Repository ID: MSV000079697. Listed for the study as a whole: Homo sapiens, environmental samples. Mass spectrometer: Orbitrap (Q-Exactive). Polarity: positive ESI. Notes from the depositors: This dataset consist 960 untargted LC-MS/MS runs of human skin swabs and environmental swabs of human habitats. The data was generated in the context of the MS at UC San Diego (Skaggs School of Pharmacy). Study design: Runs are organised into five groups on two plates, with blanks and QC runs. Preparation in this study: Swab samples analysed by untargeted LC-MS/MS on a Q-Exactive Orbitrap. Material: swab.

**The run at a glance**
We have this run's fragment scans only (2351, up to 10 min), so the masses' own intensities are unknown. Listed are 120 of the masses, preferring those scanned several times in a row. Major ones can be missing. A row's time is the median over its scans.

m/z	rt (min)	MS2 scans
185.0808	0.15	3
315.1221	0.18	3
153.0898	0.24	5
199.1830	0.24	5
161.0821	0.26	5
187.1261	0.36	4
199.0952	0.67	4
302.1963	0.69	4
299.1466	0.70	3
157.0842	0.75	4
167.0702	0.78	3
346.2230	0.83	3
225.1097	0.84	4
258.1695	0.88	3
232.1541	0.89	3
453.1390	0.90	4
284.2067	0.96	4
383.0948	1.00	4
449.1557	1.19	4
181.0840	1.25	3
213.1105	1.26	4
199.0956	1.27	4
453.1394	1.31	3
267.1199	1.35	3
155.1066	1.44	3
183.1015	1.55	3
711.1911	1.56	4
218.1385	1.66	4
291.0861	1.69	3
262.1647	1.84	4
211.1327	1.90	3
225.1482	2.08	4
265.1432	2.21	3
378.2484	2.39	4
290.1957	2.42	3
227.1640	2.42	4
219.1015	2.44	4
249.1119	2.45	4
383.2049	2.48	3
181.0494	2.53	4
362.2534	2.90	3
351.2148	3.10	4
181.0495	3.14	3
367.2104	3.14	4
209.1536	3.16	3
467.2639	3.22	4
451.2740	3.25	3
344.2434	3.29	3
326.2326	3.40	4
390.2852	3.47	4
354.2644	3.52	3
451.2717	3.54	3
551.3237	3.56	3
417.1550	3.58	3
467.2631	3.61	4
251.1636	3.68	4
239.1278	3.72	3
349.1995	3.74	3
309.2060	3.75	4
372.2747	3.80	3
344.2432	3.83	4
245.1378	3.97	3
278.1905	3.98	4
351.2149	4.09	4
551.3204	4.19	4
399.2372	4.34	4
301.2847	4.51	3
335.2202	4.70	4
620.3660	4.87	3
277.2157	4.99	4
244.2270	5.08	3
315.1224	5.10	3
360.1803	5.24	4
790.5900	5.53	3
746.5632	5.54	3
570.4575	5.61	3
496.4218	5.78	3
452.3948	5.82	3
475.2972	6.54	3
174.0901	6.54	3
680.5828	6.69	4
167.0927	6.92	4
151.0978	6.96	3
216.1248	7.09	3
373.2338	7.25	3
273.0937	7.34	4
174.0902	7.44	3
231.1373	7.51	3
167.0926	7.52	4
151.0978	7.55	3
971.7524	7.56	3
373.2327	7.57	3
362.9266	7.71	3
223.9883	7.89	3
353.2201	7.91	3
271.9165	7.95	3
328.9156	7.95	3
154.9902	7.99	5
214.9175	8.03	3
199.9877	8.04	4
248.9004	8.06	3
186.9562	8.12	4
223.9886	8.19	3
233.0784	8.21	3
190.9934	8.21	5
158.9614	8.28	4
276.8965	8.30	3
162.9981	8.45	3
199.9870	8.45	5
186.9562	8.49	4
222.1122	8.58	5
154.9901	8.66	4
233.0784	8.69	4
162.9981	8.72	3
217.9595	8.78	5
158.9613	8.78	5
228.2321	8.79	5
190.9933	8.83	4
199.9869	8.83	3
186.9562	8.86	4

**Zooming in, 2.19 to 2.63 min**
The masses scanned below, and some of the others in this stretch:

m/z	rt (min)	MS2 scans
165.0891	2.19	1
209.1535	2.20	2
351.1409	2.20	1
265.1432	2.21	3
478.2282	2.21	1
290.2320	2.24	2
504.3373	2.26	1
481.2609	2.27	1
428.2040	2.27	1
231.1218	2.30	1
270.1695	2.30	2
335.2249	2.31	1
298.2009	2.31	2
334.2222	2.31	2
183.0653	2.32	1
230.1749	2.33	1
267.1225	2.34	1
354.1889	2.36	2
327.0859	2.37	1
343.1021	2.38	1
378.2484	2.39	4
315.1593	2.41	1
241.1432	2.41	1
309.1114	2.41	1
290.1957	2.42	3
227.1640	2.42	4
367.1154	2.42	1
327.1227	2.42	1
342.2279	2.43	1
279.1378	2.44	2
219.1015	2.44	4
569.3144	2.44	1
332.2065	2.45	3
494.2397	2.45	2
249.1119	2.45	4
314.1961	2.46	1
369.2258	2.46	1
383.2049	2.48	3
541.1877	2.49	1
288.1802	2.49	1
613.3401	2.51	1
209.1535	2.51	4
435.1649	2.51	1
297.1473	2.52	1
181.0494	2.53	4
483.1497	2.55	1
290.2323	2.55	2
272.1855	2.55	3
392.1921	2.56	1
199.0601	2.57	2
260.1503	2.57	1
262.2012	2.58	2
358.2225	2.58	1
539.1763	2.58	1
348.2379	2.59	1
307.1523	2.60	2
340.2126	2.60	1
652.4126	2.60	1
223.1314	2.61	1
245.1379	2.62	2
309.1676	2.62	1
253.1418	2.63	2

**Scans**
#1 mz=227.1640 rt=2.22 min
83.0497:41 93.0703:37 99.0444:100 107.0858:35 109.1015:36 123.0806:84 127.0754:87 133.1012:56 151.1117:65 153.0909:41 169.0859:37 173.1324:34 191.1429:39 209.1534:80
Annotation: Level 3: related to the [M+H]+ ion of 7-methylidene-10-oxo-4-propan-2-ylundec-5-enoic acid, C=C(C=CC(CCC(=O)O)C(C)C)CCC(C)=O, with -C2H2 (-26.0157 Da). Likely C13H22O3, observed as [M+H]+. The link is tentative.
Assigned peaks: 83.0497: C5H7O+ (loss of C8H16O2); 93.0703: C7H9+ (loss of C6H14O3); 99.0444: C5H7O2+ (loss of C8H16O); 107.0858: C8H11+ (loss of C5H12O3); 109.1015: C8H13+ (loss of C5H10O3); 127.0754: C7H11O2+ (loss of C6H12O); 133.1012: C10H13+; 151.1117: C10H15O+ (loss of C3H8O2); 153.0909: C9H13O2+ (loss of C4H10O); 173.1324: C13H17+ (loss of 3 H2O); 191.1429: C13H19O+ (loss of 2 H2O); 209.1534: C13H21O2+ (loss of H2O)

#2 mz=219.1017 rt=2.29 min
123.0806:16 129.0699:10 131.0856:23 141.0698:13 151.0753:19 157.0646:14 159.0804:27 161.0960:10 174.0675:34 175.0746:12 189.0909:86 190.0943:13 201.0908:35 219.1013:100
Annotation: Ion formula C13H15O3+; adduct and structure open. Estimated probability 1.00.
Assigned peaks: 129.0699: C10H9+ (loss of C3H6O3); 131.0856: C10H11+ (loss of C3H4O3); 141.0698: C11H9+ (loss of C2H6O3); 151.0753: C9H11O2+ (loss of C4H4O); 157.0646: C11H9O+ (loss of C2H6O2); 159.0804: C11H11O+ (loss of C2H4O2); 161.0960: C11H13O+ (loss of C2H2O2); 174.0675: C11H10O2+•; 175.0746: C11H11O2+ (loss of C2H4O); 189.0909: C12H13O2+ (loss of CH2O); 201.0908: C13H13O2+ (loss of H2O); 219.1013: C13H15O3+ precursor

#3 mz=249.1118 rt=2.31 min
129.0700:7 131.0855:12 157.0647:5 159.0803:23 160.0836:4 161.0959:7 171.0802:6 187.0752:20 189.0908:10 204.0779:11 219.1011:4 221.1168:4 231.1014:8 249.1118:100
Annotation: Ion formula C14H17O4+; adduct and structure open. Estimated probability 1.00.
Assigned peaks: 129.0700: C10H9+ (loss of C4H8O4); 131.0855: C10H11+ (loss of C4H6O4); 157.0647: C11H9O+ (loss of C3H8O3); 159.0803: C11H11O+ (loss of C3H6O3); 161.0959: C11H13O+ (loss of C3H4O3); 171.0802: C12H11O+ (loss of C2H6O3); 187.0752: C12H11O2+ (loss of C2H6O2); 189.0908: C12H13O2+ (loss of C2H4O2); 204.0779: C12H12O3+•; 219.1011: C13H15O3+ (loss of CH2O); 221.1168: C13H17O3+ (loss of CO); 231.1014: C14H15O3+ (loss of H2O); 249.1118: C14H17O4+ precursor

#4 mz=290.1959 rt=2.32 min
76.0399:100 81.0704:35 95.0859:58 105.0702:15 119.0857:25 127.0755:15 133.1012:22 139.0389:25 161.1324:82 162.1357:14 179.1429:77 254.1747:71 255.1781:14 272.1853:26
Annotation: Likely formula C14H27NO5 ([M+H]+, ion C14H28NO5+). Estimated probability 0.99. Class: Carboxylic acids and derivatives.
Assigned peaks: 76.0399: C2H6NO2+; 81.0704: C6H9+; 95.0859: C7H11+ (loss of C7H17NO5); 105.0702: C8H9+; 119.0857: C9H11+; 127.0755: C7H11O2+ (loss of C7H17NO3); 133.1012: C10H13+; 139.0389: C7H7O3+; 161.1324: C12H17+; 179.1429: C12H19O+; 254.1747: C14H24NO3+ (loss of 2 H2O); 272.1853: C14H26NO4+ (loss of H2O)

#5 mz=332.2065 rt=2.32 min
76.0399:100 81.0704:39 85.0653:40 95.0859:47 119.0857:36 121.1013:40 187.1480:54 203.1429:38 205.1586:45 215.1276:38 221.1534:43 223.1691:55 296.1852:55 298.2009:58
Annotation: Likely formula C16H29NO6 ([M+H]+, ion C16H30NO6+). Estimated probability 0.92.
Assigned peaks: 76.0399: C2H6NO2+; 81.0704: C6H9+; 85.0653: C5H9O+; 95.0859: C7H11+; 119.0857: C9H11+; 187.1480: C14H19+; 203.1429: C14H19O+; 205.1586: C14H21O+; 215.1276: C11H19O4+ (loss of C5H11NO2); 221.1534: C14H21O2+; 223.1691: C14H23O2+ (loss of C2H7NO4); 296.1852: C16H26NO4+ (loss of 2 H2O)

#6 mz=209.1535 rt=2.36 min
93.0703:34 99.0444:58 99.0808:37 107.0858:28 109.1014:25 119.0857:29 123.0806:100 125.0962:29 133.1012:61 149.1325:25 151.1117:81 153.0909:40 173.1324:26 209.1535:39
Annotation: Ion formula C13H21O2+; adduct and structure open. Estimated probability 1.00.
Assigned peaks: 93.0703: C7H9+ (loss of C6H12O2); 99.0444: C5H7O2+ (loss of C8H14); 99.0808: C6H11O+ (loss of C7H10O); 107.0858: C8H11+ (loss of C5H10O2); 109.1014: C8H13+ (loss of C5H8O2); 119.0857: C9H11+ (loss of C4H10O2); 133.1012: C10H13+ (loss of C3H8O2); 149.1325: C11H17+ (loss of C2H4O2); 151.1117: C10H15O+ (loss of C3H6O); 153.0909: C9H13O2+ (loss of C4H8); 173.1324: C13H17+ (loss of 2 H2O); 209.1535: C13H21O2+ precursor

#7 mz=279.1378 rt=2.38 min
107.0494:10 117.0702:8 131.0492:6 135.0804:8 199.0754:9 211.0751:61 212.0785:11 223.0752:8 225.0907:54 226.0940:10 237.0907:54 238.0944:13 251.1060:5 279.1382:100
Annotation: Ion formula C19H19O2+; adduct and structure open. Estimated probability 0.99.
Assigned peaks: 107.0494: C7H7O+ (loss of C12H12O); 117.0702: C9H9+ (loss of C10H10O2); 131.0492: C9H7O+ (loss of C10H12O); 199.0754: C13H11O2+ (loss of C6H8); 211.0751: C14H11O2+ (loss of C5H8); 223.0752: C15H11O2+ (loss of C4H8); 225.0907: C15H13O2+ (loss of C4H6); 237.0907: C16H13O2+ (loss of C3H6); 251.1060: C17H15O2+ (loss of C2H4); 279.1382: C19H19O2+ precursor

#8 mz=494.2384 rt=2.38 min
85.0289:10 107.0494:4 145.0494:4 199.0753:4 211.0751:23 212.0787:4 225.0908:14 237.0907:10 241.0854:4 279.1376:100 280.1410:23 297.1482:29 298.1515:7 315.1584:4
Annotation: Likely formula C25H32O9 ([M+NH4]+, ion C25H36NO9+). Some main peaks are unassigned, so the spectrum may be mixed.

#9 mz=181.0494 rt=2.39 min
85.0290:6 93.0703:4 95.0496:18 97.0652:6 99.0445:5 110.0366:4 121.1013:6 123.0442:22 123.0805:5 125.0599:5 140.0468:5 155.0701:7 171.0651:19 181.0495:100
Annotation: Ion formula C9H9O4+; adduct and structure open. May be an in-source fragment. Estimated probability 1.00.
Assigned peaks: 85.0290: C4H5O2+ (loss of C5H4O2); 93.0703: C7H9+ (loss of C2O4); 95.0496: C6H7O+ (loss of C3H2O3); 97.0652: C6H9O+ (loss of C3O3); 99.0445: C5H7O2+ (loss of C4H2O2); 110.0366: C6H6O2+•; 123.0442: C7H7O2+ (loss of C2H2O2); 125.0599: C7H9O2+ (loss of C2O2); 140.0468: C7H8O3+•; 181.0495: C9H9O4+ precursor

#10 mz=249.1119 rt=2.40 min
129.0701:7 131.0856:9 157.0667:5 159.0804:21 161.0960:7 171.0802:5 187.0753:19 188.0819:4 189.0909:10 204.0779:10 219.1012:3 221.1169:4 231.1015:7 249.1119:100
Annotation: Ion formula C14H17O4+; adduct and structure open. Estimated probability 1.00.
Assigned peaks: 129.0701: C10H9+ (loss of C4H8O4); 131.0856: C10H11+ (loss of C4H6O4); 159.0804: C11H11O+ (loss of C3H6O3); 161.0960: C11H13O+ (loss of C3H4O3); 171.0802: C12H11O+ (loss of C2H6O3); 187.0753: C12H11O2+ (loss of C2H6O2); 189.0909: C12H13O2+ (loss of C2H4O2); 204.0779: C12H12O3+•; 219.1012: C13H15O3+ (loss of CH2O); 221.1169: C13H17O3+ (loss of CO); 231.1015: C14H15O3+ (loss of H2O); 249.1119: C14H17O4+ precursor

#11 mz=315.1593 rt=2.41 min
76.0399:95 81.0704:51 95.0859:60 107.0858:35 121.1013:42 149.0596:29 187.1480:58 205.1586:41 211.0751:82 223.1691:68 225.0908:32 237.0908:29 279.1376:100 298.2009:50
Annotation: Tentative composition C19H23O4+. Estimated probability 0.83.
Assigned peaks: 81.0704: C6H9+; 95.0859: C7H11+; 107.0858: C8H11+; 149.0596: C9H9O2+ (loss of C10H14O2); 187.1480: C14H19+ (loss of C5H4O4); 211.0751: C14H11O2+ (loss of C5H12O2); 225.0908: C15H13O2+ (loss of C4H10O2); 237.0908: C16H13O2+; 279.1376: C19H19O2+ (loss of 2 H2O)

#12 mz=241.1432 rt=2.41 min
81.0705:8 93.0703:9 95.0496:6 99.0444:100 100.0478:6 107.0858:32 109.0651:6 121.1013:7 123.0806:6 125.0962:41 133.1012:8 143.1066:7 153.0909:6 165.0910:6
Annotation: Likely formula C13H20O4 ([M+H]+, ion C13H21O4+). Estimated probability 0.83.
Assigned peaks: 81.0705: C6H9+ (loss of C7H12O4); 93.0703: C7H9+ (loss of C6H12O4); 95.0496: C6H7O+ (loss of C7H14O3); 99.0444: C5H7O2+ (loss of C8H14O2); 107.0858: C8H11+ (loss of C5H10O4); 109.0651: C7H9O+ (loss of C6H12O3); 133.1012: C10H13+ (loss of C3H8O4); 143.1066: C8H15O2+ (loss of C5H6O2); 153.0909: C9H13O2+ (loss of C4H8O2); 165.0910: C10H13O2+ (loss of C3H8O2)
Chance of each structure for C13H20O4 [M+H]+: 0.13 6,6-dimethylundecane-2,5,7,10-tetrone, CC(=O)CCC(=O)C(C)(C)C(=O)CCC(C)=O (in silico); 0.08 tridecane-2,5,9,12-tetrone, CC(=O)CCC(=O)CCCC(=O)CCC(C)=O; 0.03 CC12CCC3(OO1)C(C)(C)CCC(=O)C3(C)O2; 0.76 something else

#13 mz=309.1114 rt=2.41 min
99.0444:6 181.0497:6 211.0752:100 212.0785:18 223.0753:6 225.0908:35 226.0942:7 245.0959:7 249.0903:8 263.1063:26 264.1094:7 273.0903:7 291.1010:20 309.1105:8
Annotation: Tentative composition C19H17O4+. Estimated probability 0.58.
Assigned peaks: 99.0444: C5H7O2+; 181.0497: C9H9O4+ (loss of C10H8); 211.0752: C14H11O2+ (loss of C5H6O2); 223.0753: C15H11O2+ (loss of C4H6O2); 225.0908: C15H13O2+ (loss of C4H4O2); 245.0959: C18H13O+ (loss of CH2O2 + H2O); 249.0903: C17H13O2+ (loss of C2H4O2); 263.1063: C18H15O2+ (loss of CH2O2); 273.0903: C19H13O2+ (loss of 2 H2O); 291.1010: C19H15O3+ (loss of H2O); 309.1105: C19H17O4+ precursor
Chance of each structure for C19H16O4 [M+H]+: 0.07 O=C1C=Cc2ccc(O)c(c2)-c2cc(ccc2O)CCC(=O)C1 (in silico); 0.04 O=C1C=CC(=O)Cc2ccc(O)c(c2)-c2cc(ccc2O)CC1 (in silico); 0.89 something else

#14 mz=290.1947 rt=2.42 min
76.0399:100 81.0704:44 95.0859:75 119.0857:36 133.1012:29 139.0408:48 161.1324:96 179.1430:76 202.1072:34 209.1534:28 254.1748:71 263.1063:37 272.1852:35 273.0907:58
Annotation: Likely formula C14H27NO5 ([M+H]+, ion C14H28NO5+). Estimated probability 0.97. Class: Carboxylic acids and derivatives.
Assigned peaks: 76.0399: C2H6NO2+; 81.0704: C6H9+; 95.0859: C7H11+ (loss of C7H17NO5); 119.0857: C9H11+; 133.1012: C10H13+; 161.1324: C12H17+; 179.1430: C12H19O+; 202.1072: C9H16NO4+ (loss of C5H12O); 209.1534: C13H21O2+; 254.1748: C14H24NO3+ (loss of 2 H2O); 272.1852: C14H26NO4+ (loss of H2O)

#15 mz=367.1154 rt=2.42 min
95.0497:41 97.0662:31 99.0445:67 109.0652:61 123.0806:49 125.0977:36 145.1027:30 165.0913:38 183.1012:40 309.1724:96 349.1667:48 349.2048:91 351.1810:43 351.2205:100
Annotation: By mass alone: 165.0913 C10H13O2+, 109.0652 C7H9O+, 99.0445 C5H7O2+, 95.0497 C6H7O+.

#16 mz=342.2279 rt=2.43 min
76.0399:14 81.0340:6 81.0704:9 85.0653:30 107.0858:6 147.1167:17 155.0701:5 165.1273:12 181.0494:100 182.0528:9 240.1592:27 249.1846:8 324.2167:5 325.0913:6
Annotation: By mass alone: 165.1273 C11H17O+, 155.0701 C8H11O3+, 147.1167 C11H15+, 107.0858 C8H11+, 85.0653 C5H9O+, 81.0704 C6H9+, 81.0340 C5H5O+, 76.0399 C2H6NO2+.

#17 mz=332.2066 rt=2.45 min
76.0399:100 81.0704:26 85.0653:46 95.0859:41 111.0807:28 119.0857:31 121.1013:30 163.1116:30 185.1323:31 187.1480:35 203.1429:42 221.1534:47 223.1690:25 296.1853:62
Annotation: Ion formula C16H30NO6+; adduct and structure open. Estimated probability 0.93.
Assigned peaks: 76.0399: C2H6NO2+; 81.0704: C6H9+; 85.0653: C5H9O+; 95.0859: C7H11+; 111.0807: C7H11O+; 119.0857: C9H11+; 163.1116: C11H15O+; 185.1323: C14H17+; 187.1480: C14H19+; 203.1429: C14H19O+; 221.1534: C14H21O2+; 223.1690: C14H23O2+ (loss of C2H7NO4); 296.1853: C16H26NO4+ (loss of 2 H2O)

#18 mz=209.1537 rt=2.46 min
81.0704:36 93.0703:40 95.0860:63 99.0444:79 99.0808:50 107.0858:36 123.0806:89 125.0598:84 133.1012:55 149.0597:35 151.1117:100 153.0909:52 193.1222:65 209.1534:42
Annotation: Ion formula C13H21O2+; adduct and structure open. Estimated probability 1.00.
Assigned peaks: 81.0704: C6H9+ (loss of C7H12O2); 93.0703: C7H9+ (loss of C6H12O2); 95.0860: C7H11+ (loss of C6H10O2); 99.0444: C5H7O2+ (loss of C8H14); 99.0808: C6H11O+ (loss of C7H10O); 107.0858: C8H11+ (loss of C5H10O2); 125.0598: C7H9O2+ (loss of C6H12); 133.1012: C10H13+ (loss of C3H8O2); 151.1117: C10H15O+ (loss of C3H6O); 153.0909: C9H13O2+ (loss of C4H8); 193.1222: C12H17O2+ (loss of CH4); 209.1534: C13H21O2+ precursor

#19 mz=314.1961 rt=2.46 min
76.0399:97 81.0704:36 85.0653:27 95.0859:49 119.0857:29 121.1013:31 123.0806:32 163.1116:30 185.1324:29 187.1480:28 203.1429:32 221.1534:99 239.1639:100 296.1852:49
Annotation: Appears at about the same time as scan 5, and together they fit one molecule, C16H29NO6, as [M+H]+ there and [M+H-H2O]+ here. That would make the ion C16H28NO5+.
Assigned peaks: 76.0399: C2H6NO2+; 81.0704: C6H9+; 85.0653: C5H9O+; 95.0859: C7H11+; 119.0857: C9H11+ (loss of C7H17NO5); 163.1116: C11H15O+ (loss of C5H13NO4); 185.1324: C14H17+; 187.1480: C14H19+; 203.1429: C14H19O+; 221.1534: C14H21O2+ (loss of C2H7NO3); 239.1639: C14H23O3+ (loss of C2H5NO2); 296.1852: C16H26NO4+ (loss of H2O)

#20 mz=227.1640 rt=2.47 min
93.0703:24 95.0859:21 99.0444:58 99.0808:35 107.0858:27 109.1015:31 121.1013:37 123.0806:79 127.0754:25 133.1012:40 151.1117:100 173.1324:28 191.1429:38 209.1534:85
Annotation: Level 3: related to the [M+H]+ ion of 7-methylidene-10-oxo-4-propan-2-ylundec-5-enoic acid, C=C(C=CC(CCC(=O)O)C(C)C)CCC(C)=O, with -C2H2 (-26.0157 Da). Formula C13H22O3, [M+H]+. The scaffold is a hypothesis.
Assigned peaks: 93.0703: C7H9+ (loss of C6H14O3); 95.0859: C7H11+ (loss of C6H12O3); 99.0444: C5H7O2+ (loss of C8H16O); 107.0858: C8H11+ (loss of C5H12O3); 109.1015: C8H13+ (loss of C5H10O3); 127.0754: C7H11O2+ (loss of C6H12O); 133.1012: C10H13+; 151.1117: C10H15O+ (loss of C3H8O2); 173.1324: C13H17+ (loss of 3 H2O); 191.1429: C13H19O+ (loss of 2 H2O); 209.1534: C13H21O2+ (loss of H2O)

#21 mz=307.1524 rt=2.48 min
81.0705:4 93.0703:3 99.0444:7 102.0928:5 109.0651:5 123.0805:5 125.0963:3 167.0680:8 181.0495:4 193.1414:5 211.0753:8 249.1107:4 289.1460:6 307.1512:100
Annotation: Likely formula C15H24O5 ([M+Na]+, ion C15H24NaO5+). Estimated probability 0.83.
Assigned peaks: 81.0705: C6H9+; 93.0703: C7H9+; 99.0444: C5H7O2+; 109.0651: C7H9O+ (loss of C8H15NaO4); 167.0680: C7H12NaO3+ (loss of C8H12O2); 181.0495: C9H9O4+; 249.1107: C12H18NaO4+ (loss of C3H6O); 307.1512: C15H24NaO5+ precursor

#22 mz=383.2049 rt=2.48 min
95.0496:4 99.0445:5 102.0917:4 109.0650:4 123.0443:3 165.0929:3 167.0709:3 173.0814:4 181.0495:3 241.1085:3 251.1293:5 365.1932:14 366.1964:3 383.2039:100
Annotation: Tentative composition C18H32NaO7+. A better scan would help confirm this.

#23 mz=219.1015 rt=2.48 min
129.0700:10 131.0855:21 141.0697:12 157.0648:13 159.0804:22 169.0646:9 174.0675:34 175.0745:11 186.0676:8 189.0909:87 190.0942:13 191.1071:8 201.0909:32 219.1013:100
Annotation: Ion formula C13H15O3+; adduct and structure open. Estimated probability 1.00.
Assigned peaks: 129.0700: C10H9+ (loss of C3H6O3); 131.0855: C10H11+ (loss of C3H4O3); 141.0697: C11H9+ (loss of C2H6O3); 157.0648: C11H9O+ (loss of C2H6O2); 159.0804: C11H11O+ (loss of C2H4O2); 169.0646: C12H9O+; 174.0675: C11H10O2+•; 189.0909: C12H13O2+ (loss of CH2O); 191.1071: C12H15O2+ (loss of CO); 201.0909: C13H13O2+ (loss of H2O); 219.1013: C13H15O3+ precursor

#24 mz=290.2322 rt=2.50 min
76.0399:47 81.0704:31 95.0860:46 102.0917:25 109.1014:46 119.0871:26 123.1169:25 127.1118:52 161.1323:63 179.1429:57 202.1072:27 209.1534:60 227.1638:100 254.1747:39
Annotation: Ion formula C15H32NO4+; adduct and structure open. A better scan would help confirm this. Estimated probability 0.94.
Assigned peaks: 81.0704: C6H9+; 95.0860: C7H11+; 109.1014: C8H13+; 123.1169: C9H15+; 127.1118: C8H15O+ (loss of C7H17NO3); 161.1323: C12H17+; 179.1429: C12H19O+; 209.1534: C13H21O2+; 227.1638: C13H23O3+

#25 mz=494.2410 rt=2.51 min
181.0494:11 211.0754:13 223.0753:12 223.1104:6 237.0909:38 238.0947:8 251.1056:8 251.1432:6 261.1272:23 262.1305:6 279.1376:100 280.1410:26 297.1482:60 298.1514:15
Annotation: Ion formula C25H36NO9+; adduct and structure open. Estimated probability 1.00.
Assigned peaks: 181.0494: C9H9O4+; 211.0754: C14H11O2+; 223.0753: C15H11O2+; 237.0909: C16H13O2+; 251.1432: C18H19O+; 261.1272: C19H17O+; 297.1482: C19H21O3+ (loss of C6H15NO6)

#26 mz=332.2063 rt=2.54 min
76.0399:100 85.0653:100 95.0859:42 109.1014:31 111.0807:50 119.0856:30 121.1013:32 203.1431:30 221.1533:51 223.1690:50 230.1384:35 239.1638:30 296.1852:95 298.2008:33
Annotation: Likely formula C16H29NO6 ([M+H]+, ion C16H30NO6+). Estimated probability 0.93.
Assigned peaks: 76.0399: C2H6NO2+; 85.0653: C5H9O+; 95.0859: C7H11+; 109.1014: C8H13+; 111.0807: C7H11O+; 119.0856: C9H11+; 203.1431: C14H19O+; 221.1533: C14H21O2+; 223.1690: C14H23O2+ (loss of C2H7NO4); 230.1384: C11H20NO4+ (loss of C5H10O2); 239.1638: C14H23O3+ (loss of C2H7NO3); 296.1852: C16H26NO4+ (loss of 2 H2O)

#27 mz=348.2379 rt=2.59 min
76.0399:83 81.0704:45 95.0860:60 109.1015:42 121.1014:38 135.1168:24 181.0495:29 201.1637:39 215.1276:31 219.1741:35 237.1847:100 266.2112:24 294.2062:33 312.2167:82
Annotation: Likely formula C17H33NO6 ([M+H]+, ion C17H34NO6+). Estimated probability 0.97.
Assigned peaks: 76.0399: C2H6NO2+; 81.0704: C6H9+; 95.0860: C7H11+; 109.1015: C8H13+; 135.1168: C10H15+; 181.0495: C9H9O4+; 201.1637: C15H21+; 215.1276: C11H19O4+ (loss of C6H15NO2); 219.1741: C15H23O+; 237.1847: C15H25O2+; 266.2112: C16H28NO2+; 294.2062: C17H28NO3+ (loss of 3 H2O); 312.2167: C17H30NO4+ (loss of 2 H2O)

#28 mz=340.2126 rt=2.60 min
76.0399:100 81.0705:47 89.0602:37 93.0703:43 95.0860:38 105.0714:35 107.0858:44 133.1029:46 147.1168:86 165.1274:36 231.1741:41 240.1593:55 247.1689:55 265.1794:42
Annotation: Tentative composition C18H30NO5+. Estimated probability 0.77.
Assigned peaks: 76.0399: C2H6NO2+; 81.0705: C6H9+; 93.0703: C7H9+; 95.0860: C7H11+; 107.0858: C8H11+; 147.1168: C11H15+ (loss of C7H15NO5); 165.1274: C11H17O+ (loss of C7H13NO4); 231.1741: C16H23O+ (loss of C2H7NO4); 240.1593: C13H22NO3+ (loss of C5H8O2); 247.1689: C16H23O2+ (loss of C2H7NO3); 265.1794: C16H25O3+ (loss of C2H5NO2)

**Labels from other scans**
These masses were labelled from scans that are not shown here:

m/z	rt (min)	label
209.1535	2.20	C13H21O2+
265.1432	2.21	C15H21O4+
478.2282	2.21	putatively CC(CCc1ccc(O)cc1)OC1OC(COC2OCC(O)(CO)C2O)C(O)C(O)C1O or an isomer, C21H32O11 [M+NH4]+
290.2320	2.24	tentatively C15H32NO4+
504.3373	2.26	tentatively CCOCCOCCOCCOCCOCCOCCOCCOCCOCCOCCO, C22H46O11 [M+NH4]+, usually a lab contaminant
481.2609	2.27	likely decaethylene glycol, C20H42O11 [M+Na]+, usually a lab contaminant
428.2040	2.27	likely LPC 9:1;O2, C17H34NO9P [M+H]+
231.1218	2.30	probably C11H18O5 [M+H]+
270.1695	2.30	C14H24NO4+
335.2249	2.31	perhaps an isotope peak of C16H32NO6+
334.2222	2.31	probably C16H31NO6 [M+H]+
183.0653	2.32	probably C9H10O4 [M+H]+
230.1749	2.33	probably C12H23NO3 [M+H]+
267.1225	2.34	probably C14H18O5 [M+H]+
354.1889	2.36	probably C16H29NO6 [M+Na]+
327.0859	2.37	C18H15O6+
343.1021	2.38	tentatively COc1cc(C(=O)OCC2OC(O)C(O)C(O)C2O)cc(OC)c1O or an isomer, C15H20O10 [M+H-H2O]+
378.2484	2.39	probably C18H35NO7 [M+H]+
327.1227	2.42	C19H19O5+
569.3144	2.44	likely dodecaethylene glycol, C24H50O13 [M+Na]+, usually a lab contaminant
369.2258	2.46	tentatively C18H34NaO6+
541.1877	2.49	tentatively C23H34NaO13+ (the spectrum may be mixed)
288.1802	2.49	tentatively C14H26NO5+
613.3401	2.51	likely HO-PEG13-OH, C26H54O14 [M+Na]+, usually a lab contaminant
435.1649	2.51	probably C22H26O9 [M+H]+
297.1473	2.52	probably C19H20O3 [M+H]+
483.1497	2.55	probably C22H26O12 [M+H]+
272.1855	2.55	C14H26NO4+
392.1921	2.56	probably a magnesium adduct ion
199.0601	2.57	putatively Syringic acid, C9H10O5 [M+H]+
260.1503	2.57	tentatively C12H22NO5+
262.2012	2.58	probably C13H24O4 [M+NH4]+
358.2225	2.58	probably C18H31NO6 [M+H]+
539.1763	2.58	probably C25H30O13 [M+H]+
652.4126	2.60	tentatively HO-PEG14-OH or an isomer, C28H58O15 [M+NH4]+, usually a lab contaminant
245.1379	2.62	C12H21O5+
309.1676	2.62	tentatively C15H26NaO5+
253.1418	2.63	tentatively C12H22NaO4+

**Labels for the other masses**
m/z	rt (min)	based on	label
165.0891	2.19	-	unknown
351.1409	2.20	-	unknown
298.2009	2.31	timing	probably [M+H-2H2O]+ of the molecule that gives 334.2222 (C16H31NO6)
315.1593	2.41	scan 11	tentatively C19H23O4+
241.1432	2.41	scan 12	probably C13H20O4 [M+H]+
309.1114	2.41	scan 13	tentatively C19H17O4+
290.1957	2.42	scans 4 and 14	probably C14H27NO5 [M+H]+
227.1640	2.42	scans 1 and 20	probably C13H22O3 [M+H]+
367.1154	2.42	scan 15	unknown
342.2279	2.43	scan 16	unknown
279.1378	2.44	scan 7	C19H19O2+
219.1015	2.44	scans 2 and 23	C13H15O3+
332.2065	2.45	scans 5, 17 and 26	probably C16H29NO6 [M+H]+
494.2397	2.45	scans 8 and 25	probably C25H32O9 [M+NH4]+ (the spectrum may be mixed)
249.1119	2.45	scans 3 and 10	C14H17O4+
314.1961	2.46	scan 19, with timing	probably [M+H-H2O]+ of the molecule that gives 332.2065 (C16H29NO6)
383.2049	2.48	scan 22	tentatively C18H32NaO7+
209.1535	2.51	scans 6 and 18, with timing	probably [M+H-2H2O]+ of the molecule that gives 262.2012 (C13H24O4)
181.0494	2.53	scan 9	C9H9O4+
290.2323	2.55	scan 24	probably C15H32NO4+
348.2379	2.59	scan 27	probably C17H33NO6 [M+H]+
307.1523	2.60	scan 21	probably C15H24O5 [M+Na]+
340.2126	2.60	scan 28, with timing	probably [M+H-H2O]+ of the molecule that gives 358.2225 (C18H31NO6)
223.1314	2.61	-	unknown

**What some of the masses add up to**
- At 2.31 min, 2 masses probably come from one molecule, C16H31NO6: 334.2222 [M+H]+ and 298.2009 [M+H-2H2O]+.
- At 2.45 min, 2 masses probably come from one molecule, C16H29NO6: 332.2065 [M+H]+ and 314.1961 [M+H-H2O]+.
- At 2.58 min, 2 masses probably come from one molecule, C13H24O4: 262.2012 [M+NH4]+ and 209.1535 [M+H-2H2O]+.
- At 2.58 min, 2 masses probably come from one molecule, C18H31NO6: 358.2225 [M+H]+ and 340.2126 [M+H-H2O]+.